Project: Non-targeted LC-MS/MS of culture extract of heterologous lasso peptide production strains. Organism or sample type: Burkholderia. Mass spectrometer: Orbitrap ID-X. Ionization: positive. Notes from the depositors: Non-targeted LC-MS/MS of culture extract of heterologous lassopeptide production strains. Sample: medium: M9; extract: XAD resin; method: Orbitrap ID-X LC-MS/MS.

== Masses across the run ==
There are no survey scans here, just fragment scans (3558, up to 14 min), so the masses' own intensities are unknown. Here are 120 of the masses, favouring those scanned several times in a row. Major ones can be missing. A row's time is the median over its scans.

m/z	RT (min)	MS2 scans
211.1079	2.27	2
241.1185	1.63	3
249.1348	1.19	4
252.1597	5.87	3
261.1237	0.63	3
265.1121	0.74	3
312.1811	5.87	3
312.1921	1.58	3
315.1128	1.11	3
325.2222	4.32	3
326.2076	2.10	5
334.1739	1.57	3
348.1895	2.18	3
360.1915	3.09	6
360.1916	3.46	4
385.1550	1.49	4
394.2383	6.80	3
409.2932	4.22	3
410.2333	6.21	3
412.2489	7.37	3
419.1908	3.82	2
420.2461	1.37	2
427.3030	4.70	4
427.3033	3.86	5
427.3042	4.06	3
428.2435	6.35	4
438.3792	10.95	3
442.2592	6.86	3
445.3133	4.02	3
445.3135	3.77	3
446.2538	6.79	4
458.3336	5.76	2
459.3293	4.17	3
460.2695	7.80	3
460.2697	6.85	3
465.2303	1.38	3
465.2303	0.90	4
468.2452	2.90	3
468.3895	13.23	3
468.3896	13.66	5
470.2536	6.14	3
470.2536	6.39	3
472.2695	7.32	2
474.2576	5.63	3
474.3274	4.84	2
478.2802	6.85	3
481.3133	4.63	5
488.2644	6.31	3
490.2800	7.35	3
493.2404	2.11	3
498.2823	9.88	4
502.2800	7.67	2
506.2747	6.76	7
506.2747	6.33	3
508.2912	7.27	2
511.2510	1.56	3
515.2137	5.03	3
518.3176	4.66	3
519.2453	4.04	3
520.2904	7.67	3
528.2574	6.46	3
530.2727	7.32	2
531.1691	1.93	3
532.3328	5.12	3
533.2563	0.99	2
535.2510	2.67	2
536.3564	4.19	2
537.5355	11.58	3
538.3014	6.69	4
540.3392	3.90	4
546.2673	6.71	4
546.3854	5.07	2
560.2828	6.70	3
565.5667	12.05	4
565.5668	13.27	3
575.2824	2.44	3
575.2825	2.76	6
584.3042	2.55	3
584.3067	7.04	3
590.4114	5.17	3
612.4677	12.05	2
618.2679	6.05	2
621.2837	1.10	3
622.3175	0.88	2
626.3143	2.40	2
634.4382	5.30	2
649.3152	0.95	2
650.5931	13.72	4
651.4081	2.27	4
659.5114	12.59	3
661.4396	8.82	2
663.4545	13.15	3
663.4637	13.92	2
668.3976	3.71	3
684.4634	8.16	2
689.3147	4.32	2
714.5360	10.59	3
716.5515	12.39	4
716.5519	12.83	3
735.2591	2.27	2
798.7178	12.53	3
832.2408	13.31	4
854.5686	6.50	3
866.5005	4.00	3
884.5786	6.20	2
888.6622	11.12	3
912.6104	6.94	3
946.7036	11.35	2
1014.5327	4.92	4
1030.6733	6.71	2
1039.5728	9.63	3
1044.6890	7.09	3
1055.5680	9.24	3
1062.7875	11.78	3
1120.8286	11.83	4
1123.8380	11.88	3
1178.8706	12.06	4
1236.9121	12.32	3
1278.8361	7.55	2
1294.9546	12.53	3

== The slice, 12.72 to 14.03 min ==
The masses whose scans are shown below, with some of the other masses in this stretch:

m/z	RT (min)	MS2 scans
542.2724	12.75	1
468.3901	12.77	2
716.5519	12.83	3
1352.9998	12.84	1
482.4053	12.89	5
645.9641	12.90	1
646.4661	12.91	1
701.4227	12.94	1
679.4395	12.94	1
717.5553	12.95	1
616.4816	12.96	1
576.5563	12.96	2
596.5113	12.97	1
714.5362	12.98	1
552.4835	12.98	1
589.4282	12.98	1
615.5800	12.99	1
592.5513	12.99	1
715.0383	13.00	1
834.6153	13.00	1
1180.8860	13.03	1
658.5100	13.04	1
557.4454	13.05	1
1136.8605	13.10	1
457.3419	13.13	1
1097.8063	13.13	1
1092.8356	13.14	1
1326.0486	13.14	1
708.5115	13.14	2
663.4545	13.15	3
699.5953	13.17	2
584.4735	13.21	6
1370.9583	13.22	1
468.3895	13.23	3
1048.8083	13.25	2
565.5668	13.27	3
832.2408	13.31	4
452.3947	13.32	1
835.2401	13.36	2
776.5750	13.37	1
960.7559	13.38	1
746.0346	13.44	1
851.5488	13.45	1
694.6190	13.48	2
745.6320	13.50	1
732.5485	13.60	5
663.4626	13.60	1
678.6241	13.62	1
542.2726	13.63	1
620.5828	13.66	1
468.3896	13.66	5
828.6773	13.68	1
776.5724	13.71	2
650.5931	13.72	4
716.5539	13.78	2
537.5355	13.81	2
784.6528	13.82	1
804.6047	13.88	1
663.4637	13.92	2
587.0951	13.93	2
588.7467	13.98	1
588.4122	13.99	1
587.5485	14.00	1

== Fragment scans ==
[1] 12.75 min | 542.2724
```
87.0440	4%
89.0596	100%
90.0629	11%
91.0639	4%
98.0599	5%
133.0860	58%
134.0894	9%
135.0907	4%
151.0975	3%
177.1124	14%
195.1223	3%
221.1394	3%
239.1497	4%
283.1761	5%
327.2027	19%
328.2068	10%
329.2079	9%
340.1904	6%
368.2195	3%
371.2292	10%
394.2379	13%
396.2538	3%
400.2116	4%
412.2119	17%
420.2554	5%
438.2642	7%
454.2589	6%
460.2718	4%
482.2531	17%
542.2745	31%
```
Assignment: Ion formula probably C25H40N3O10+. This spectrum alone may not be enough to confirm it. Estimated probability 0.64.
Annotated peaks:
- 89.0596 C4H9O2+
- 98.0599 C5H8NO+
- 177.1124 C8H17O4+
- 412.2119 C24H30NO5+
- 542.2745 C25H40N3O10+ (precursor)

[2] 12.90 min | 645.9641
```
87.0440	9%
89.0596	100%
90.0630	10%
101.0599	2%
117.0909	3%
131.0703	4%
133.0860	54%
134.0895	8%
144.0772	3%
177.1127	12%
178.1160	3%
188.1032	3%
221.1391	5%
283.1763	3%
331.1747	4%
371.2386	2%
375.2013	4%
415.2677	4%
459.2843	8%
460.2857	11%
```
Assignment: By mass alone: 89.0596 C4H9O2+, 87.0440 C4H7O2+.

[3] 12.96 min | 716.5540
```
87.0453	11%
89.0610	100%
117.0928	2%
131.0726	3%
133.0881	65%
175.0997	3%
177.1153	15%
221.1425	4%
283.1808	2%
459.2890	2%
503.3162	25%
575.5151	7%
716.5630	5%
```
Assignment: Ion formula probably C36H78NO12+. A better scan would help confirm this.

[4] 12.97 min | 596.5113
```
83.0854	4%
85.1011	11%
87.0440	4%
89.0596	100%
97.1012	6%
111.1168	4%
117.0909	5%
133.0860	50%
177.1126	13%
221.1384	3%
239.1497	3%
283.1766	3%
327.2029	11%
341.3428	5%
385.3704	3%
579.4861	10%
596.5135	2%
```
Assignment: C32H70NO8+; most likely C32H66O8 as [M+NH4]+. No structure assigned. Estimated probability 0.97. Class: Organooxygen compounds.
Annotated peaks:
- 83.0854 C6H11+
- 85.1011 C6H13+
- 87.0440 C4H7O2+
- 97.1012 C7H13+
- 117.0909 C6H13O2+
- 596.5135 C32H70NO8+ (precursor)
Chance of each structure for C32H66O8 [M+NH4]+:
- CCCCCCCCCCCCCCCCCCOCCOCCOCCOCCOCCOCCOCCO, p=51%
- none of these, p=49%

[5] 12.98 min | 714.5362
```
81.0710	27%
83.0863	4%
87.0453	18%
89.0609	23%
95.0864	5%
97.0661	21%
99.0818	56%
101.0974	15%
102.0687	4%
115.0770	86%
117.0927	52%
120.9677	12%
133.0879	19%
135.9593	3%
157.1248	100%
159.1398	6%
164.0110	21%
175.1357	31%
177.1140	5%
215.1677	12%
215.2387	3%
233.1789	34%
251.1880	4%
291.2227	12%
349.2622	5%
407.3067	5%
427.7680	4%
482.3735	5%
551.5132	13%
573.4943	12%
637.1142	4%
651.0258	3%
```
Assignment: Ion formula probably C36H76NO12+.

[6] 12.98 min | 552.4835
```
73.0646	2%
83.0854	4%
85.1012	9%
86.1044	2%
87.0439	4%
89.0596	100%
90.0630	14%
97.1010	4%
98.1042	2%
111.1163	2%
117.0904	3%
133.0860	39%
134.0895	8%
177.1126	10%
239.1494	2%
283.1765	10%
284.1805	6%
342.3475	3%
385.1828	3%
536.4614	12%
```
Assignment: Tentatively CCCCCCCCCCCCCCCCCCOCCOCCOCCOCCOCCOCCO or a related isomer (C30H62O7, [M+NH4]+). Estimated probability 0.69.
Annotated peaks:
- 85.1012 C6H13+
- 97.1010 C7H13+

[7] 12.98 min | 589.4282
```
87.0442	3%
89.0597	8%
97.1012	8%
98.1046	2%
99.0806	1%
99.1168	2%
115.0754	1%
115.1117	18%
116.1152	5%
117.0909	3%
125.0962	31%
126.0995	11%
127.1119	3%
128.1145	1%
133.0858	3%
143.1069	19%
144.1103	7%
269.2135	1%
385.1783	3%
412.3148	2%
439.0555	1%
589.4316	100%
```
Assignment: Tentatively CCCCCCCCCCCCCCOCCOCCOCCOCCOCCOCCOCCOCCO or a related isomer (C30H62O9, [M+Na]+). Estimated probability 0.54. Class: Organooxygen compounds. This ion alone may not settle the call.
Annotated peaks:
- 87.0442 C4H7O2+
- 89.0597 C4H9O2+
- 97.1012 C7H13+
- 99.1168 C7H15+
- 115.1117 C7H15O+
- 117.0909 C6H13O2+
- 125.0962 C8H13O+
- 127.1119 C8H15O+
- 143.1069 C8H15O2+
- 589.4316 C30H62NaO9+ (precursor)

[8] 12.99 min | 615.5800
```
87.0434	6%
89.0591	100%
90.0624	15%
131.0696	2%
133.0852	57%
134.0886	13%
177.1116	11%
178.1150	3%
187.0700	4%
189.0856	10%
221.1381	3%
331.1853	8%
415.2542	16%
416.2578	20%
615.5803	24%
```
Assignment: Tentatively CCCCCCCCCCCCCCCCCC(=O)NCCNC(=O)CCCCCCCCCCCCCCCCC or a related isomer (C38H76N2O2, [M+Na]+). This ion alone may not settle the call. Estimated probability 0.63.
Annotated peaks:
- 87.0434 C4H7O2+
- 615.5803 C38H76N2NaO2+ (precursor)

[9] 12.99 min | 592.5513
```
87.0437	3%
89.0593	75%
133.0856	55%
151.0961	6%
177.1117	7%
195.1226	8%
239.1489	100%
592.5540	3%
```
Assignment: C34H74NO6+; most likely C34H70O6 as [M+NH4]+. No structure assigned. Estimated probability 0.75.
Annotated peaks:
- 151.0961 C6H15O4+
- 195.1226 C8H19O5+
- 239.1489 C10H23O6+
- 592.5540 C34H74NO6+ (precursor)
Chance of each structure for C34H70O6 [M+NH4]+:
- CCCCCCCCCCCCCCCCCCCCCCCCOCCOCCOCCOCCOCCO (in silico), p=12%
- CCCCCCCCCCCCOCCOCCOCCOCCOCCOCCCCCCCCCCCC, p=12%
- none of these, p=76%

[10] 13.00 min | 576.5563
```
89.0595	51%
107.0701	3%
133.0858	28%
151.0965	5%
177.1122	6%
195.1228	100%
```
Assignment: C34H74NO5+; most likely C34H70O5 as [M+NH4]+. No structure assigned. Estimated probability 0.87.
Annotated peaks:
- 151.0965 C6H15O4+
- 195.1228 C8H19O5+
Chance of each structure for C34H70O5 [M+NH4]+:
- CCCCCCCCCCCCCCCCCCCCCCCCCCOCCOCCOCCOCCO (in silico), p=17%
- CCCCCCCCCCCCCOCCOCCOCCOCCOCCCCCCCCCCCCC, p=7%
- none of these, p=76%

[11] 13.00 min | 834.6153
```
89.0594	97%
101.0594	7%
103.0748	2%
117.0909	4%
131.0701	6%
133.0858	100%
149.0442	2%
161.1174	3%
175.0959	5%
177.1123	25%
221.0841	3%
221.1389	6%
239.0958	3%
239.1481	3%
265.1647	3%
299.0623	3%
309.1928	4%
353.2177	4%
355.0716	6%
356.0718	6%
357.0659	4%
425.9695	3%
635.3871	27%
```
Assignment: By mass alone: 131.0701 C6H11O3+, 101.0594 C5H9O2+, 89.0594 C4H9O2+.

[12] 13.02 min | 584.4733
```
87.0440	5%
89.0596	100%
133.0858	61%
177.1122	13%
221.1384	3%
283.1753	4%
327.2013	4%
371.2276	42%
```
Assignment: Tentatively CCCCCCCCCCCCCCOCCOCCOCCOCCOCCOCCOCCOCCO or a related isomer (C30H62O9, [M+NH4]+). Estimated probability 0.60. Class: Organooxygen compounds.
Annotated peaks:
- 87.0440 C4H7O2+
- 89.0596 C4H9O2+
- 177.1122 C8H17O4+
- 283.1753 C12H27O7+
- 327.2013 C14H31O8+
- 371.2276 C16H35O9+

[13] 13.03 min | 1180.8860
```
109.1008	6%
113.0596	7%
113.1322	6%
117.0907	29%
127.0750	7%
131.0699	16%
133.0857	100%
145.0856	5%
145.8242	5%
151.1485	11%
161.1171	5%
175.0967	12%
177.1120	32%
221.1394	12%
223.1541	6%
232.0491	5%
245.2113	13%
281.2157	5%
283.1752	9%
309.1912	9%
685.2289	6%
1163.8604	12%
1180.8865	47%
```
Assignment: By mass alone: 161.1171 C8H17O3+, 145.0856 C7H13O3+, 131.0699 C6H11O3+, 127.0750 C7H11O2+, 117.0907 C6H13O2+, 113.1322 C8H17+, 113.0596 C6H9O2+, 109.1008 C8H13+.

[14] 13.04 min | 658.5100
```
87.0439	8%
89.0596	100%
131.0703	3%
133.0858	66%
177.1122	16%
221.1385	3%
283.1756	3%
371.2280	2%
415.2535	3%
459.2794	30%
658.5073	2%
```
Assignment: C33H72NO11+; most likely C33H68O11 as [M+NH4]+. No structure assigned. Estimated probability 0.78. Class: Organooxygen compounds.
Annotated peaks:
- 87.0439 C4H7O2+
- 89.0596 C4H9O2+
- 177.1122 C8H17O4+
- 459.2794 C20H43O11+
- 658.5073 C33H72NO11+ (precursor)
Chance of each structure for C33H68O11 [M+NH4]+:
- C13-Alcohol-10-ethoxylate, CCCCCCCCCCCCCOCCOCCOCCOCCOCCOCCOCCOCCOCCOCCO, p=23%
- CCCCCCCCCCCC(C)OCCOCCOCCOCCOCCOCCOCCOCCOCCOCCO, p=20%
- CC(C)CCCCCCCCCCOCCOCCOCCOCCOCCOCCOCCOCCOCCOCCO, p=5%
- none of these, p=52%

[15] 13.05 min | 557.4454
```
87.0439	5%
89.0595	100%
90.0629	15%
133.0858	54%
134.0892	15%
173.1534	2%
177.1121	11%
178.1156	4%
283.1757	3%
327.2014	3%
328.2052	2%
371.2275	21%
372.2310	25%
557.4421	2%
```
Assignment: [M+NH4]+ of C28H58O9; probably Octaethylene glycol monododecyl ether, CCCCCCCCCCCCOCCOCCOCCOCCOCCOCCOCCOCCO or a near isomer. Estimated probability 0.70. Class: Organooxygen compounds. The selected precursor is its M+1 isotope peak.

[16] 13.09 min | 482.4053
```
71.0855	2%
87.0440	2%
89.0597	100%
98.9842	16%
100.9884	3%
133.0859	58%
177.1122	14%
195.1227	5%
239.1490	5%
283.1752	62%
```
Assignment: C25H56NO7+; most likely C25H52O7 as [M+NH4]+. No structure assigned. Estimated probability 0.88.
Annotated peaks:
- 195.1227 C8H19O5+
- 239.1490 C10H23O6+
- 283.1752 C12H27O7+
Chance of each structure for C25H52O7 [M+NH4]+:
- CCCCCCCCCCCCCOCCOCCOCCOCCOCCOCCO, p=27%
- CCCCCCCCCCCC(C)OCCOCCOCCOCCOCCOCCO (in silico), p=8%
- none of these, p=65%

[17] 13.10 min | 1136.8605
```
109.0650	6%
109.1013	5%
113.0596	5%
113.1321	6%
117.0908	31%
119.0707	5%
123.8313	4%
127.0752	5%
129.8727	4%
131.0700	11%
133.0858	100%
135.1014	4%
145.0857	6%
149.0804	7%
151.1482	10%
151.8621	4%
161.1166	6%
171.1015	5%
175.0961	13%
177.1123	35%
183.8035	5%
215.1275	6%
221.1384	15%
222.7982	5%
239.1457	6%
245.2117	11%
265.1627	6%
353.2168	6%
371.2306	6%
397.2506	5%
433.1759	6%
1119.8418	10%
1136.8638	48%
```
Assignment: By mass alone: 151.1482 C11H19+, 149.0804 C6H13O4+, 145.0857 C7H13O3+, 131.0700 C6H11O3+, 127.0752 C7H11O2+, 117.0908 C6H13O2+, 113.1321 C8H17+, 113.0596 C6H9O2+, 109.0650 C7H9O+.

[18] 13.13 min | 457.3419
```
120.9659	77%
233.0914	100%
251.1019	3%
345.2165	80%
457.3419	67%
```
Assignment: Likely Tris(2-ethylhexyl)phosphate, CCCCC(CC)COP(=O)(OCC(CC)CCCC)OCC(CC)CCCC (C24H51O4P, [M+Na]+). Estimated probability 0.85. Class: Organic phosphoric acids and derivatives.
Annotated peaks:
- 233.0914 C8H19NaO4P+
- 345.2165 C16H35NaO4P+
- 457.3419 C24H51NaO4P+ (precursor)
Chance of each structure for C24H51O4P [M+Na]+:
- Tris(2-ethylhexyl)phosphate, CCCCC(CC)COP(=O)(OCC(CC)CCCC)OCC(CC)CCCC, p=85%
- trioctyl phosphate, CCCCCCCCOP(=O)(OCCCCCCCC)OCCCCCCCC, p=5%
- none of these, p=10%

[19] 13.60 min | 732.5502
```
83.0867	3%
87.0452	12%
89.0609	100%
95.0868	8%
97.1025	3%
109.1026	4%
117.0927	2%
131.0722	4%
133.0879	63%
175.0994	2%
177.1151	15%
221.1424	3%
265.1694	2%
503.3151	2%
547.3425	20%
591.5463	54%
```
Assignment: Ion formula probably C36H78NO13+. A better scan would help confirm this.

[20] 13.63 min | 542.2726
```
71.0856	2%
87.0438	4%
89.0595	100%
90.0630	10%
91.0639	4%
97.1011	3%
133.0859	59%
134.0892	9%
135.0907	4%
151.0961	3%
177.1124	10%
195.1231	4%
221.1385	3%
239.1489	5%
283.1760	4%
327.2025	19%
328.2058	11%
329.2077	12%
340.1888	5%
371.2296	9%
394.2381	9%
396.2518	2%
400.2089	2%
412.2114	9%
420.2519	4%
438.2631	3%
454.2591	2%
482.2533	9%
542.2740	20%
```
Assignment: Ion formula probably C25H40N3O10+. This spectrum alone may not be enough to confirm it. Estimated probability 0.56.
Annotated peaks:
- 89.0595 C4H9O2+
- 177.1124 C8H17O4+
- 239.1489 C10H23O6+
- 328.2058 C24H26N+
- 329.2077 C16H29N2O5+
- 412.2114 C24H30NO5+
- 542.2740 C25H40N3O10+ (precursor)

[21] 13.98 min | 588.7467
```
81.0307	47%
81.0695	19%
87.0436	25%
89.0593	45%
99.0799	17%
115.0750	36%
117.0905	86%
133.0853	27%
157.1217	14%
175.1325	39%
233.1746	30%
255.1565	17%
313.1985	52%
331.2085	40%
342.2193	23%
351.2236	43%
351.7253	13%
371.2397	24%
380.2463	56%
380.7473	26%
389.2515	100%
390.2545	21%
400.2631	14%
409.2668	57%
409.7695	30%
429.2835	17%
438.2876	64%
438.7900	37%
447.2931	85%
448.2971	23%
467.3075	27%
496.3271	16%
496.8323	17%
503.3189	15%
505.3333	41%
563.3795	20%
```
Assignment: By mass alone: 117.0905 C6H13O2+, 115.0750 C6H11O2+, 99.0799 C6H11O+, 89.0593 C4H9O2+, 87.0436 C4H7O2+, 81.0695 C6H9+.

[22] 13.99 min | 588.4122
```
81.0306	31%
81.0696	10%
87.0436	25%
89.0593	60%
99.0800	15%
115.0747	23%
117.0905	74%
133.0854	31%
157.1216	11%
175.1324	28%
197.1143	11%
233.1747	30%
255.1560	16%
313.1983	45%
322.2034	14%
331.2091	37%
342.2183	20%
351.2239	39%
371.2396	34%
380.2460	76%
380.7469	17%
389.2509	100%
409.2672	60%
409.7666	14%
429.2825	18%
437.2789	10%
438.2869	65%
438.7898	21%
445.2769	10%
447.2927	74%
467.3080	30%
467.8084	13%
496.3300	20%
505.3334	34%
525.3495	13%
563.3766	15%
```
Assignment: By mass alone: 117.0905 C6H13O2+, 99.0800 C6H11O+, 89.0593 C4H9O2+, 87.0436 C4H7O2+, 81.0696 C6H9+.

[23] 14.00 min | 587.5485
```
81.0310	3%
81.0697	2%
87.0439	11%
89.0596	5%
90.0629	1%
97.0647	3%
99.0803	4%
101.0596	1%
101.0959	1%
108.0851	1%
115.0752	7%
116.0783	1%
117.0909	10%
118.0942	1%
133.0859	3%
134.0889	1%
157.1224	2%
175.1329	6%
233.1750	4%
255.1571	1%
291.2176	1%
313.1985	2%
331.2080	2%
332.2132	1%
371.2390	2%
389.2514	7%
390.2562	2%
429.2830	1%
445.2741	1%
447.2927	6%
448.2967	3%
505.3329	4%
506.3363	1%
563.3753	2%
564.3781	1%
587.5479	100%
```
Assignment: Ion formula probably C36H72N2NaO2+. This ion alone may not settle the call. Estimated probability 0.71.
Annotated peaks:
- 81.0310 C3H6NaO+
- 81.0697 C6H9+
- 87.0439 C4H7O2+
- 97.0647 C6H9O+
- 99.0803 C6H11O+
- 101.0596 C5H9O2+
- 101.0959 C6H13O+
- 115.0752 C6H11O2+
- 117.0909 C6H13O2+
- 157.1224 C9H17O2+
- 587.5479 C36H72N2NaO2+ (precursor)

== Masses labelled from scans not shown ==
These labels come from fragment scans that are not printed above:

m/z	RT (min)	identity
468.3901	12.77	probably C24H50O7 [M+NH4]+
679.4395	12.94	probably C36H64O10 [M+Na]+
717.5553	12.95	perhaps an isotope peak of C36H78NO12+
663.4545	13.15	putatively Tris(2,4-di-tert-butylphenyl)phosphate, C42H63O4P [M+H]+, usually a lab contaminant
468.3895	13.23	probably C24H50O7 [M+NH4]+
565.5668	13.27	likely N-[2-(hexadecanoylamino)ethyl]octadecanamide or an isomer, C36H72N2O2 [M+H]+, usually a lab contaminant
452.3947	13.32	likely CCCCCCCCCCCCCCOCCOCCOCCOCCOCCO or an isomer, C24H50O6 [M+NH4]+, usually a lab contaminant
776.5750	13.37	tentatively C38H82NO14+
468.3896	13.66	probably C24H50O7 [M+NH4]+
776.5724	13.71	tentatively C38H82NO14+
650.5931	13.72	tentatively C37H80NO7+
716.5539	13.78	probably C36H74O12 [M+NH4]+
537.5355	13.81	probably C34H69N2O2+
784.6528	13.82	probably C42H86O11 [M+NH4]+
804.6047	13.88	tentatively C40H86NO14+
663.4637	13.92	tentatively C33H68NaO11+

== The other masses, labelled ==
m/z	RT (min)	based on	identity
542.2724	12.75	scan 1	tentatively C25H40N3O10+
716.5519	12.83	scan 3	tentatively C36H78NO12+
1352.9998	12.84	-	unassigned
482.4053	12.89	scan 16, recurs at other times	probably C25H52O7 [M+NH4]+ (perhaps background, or a peak's tail)
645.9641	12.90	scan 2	unassigned
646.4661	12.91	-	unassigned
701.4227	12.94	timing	probably [M+2Na-H]+ of the molecule that gives 679.4395 (C36H64O10)
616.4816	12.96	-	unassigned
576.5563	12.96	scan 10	probably C34H70O5 [M+NH4]+
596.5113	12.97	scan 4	probably C32H66O8 [M+NH4]+
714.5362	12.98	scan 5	tentatively C36H76NO12+
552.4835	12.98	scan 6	tentatively CCCCCCCCCCCCCCCCCCOCCOCCOCCOCCOCCOCCO or an isomer, C30H62O7 [M+NH4]+, usually a lab contaminant
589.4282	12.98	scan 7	tentatively CCCCCCCCCCCCCCOCCOCCOCCOCCOCCOCCOCCOCCO or an isomer, C30H62O9 [M+Na]+, usually a lab contaminant
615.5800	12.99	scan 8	tentatively CCCCCCCCCCCCCCCCCC(=O)NCCNC(=O)CCCCCCCCCCCCCCCCC or an isomer, C38H76N2O2 [M+Na]+, usually a lab contaminant
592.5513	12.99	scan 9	probably C34H70O6 [M+NH4]+
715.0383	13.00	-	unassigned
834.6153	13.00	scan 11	unassigned
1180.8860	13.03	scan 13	unassigned
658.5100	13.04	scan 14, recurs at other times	probably C33H68O11 [M+NH4]+ (perhaps background, or a peak's tail)
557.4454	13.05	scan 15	perhaps an isotope peak of C28H62NO9+
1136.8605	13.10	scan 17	unassigned
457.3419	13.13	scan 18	likely Tris(2-ethylhexyl)phosphate, C24H51O4P [M+Na]+, usually a lab contaminant
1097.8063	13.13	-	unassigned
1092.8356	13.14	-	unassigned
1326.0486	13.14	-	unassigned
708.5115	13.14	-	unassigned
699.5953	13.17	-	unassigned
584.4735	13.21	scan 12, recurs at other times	tentatively CCCCCCCCCCCCCCOCCOCCOCCOCCOCCOCCOCCOCCO or an isomer, C30H62O9 [M+NH4]+, usually a lab contaminant (perhaps background, or a peak's tail)
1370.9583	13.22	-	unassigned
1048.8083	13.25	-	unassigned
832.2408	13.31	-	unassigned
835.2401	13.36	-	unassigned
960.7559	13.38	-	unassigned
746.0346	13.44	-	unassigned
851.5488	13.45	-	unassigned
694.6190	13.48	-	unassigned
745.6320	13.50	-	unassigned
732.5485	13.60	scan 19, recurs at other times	tentatively C36H78NO13+ (perhaps background, or a peak's tail)
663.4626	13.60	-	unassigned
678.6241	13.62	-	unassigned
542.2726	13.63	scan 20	tentatively C25H40N3O10+
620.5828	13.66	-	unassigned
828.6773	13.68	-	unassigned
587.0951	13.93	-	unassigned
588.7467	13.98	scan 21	unassigned
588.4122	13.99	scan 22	unassigned
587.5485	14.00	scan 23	tentatively C36H72N2NaO2+

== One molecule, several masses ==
- At 12.94 min, 2 masses probably come from one molecule, C36H64O10: 679.4395 [M+Na]+ and 701.4227 [M+2Na-H]+.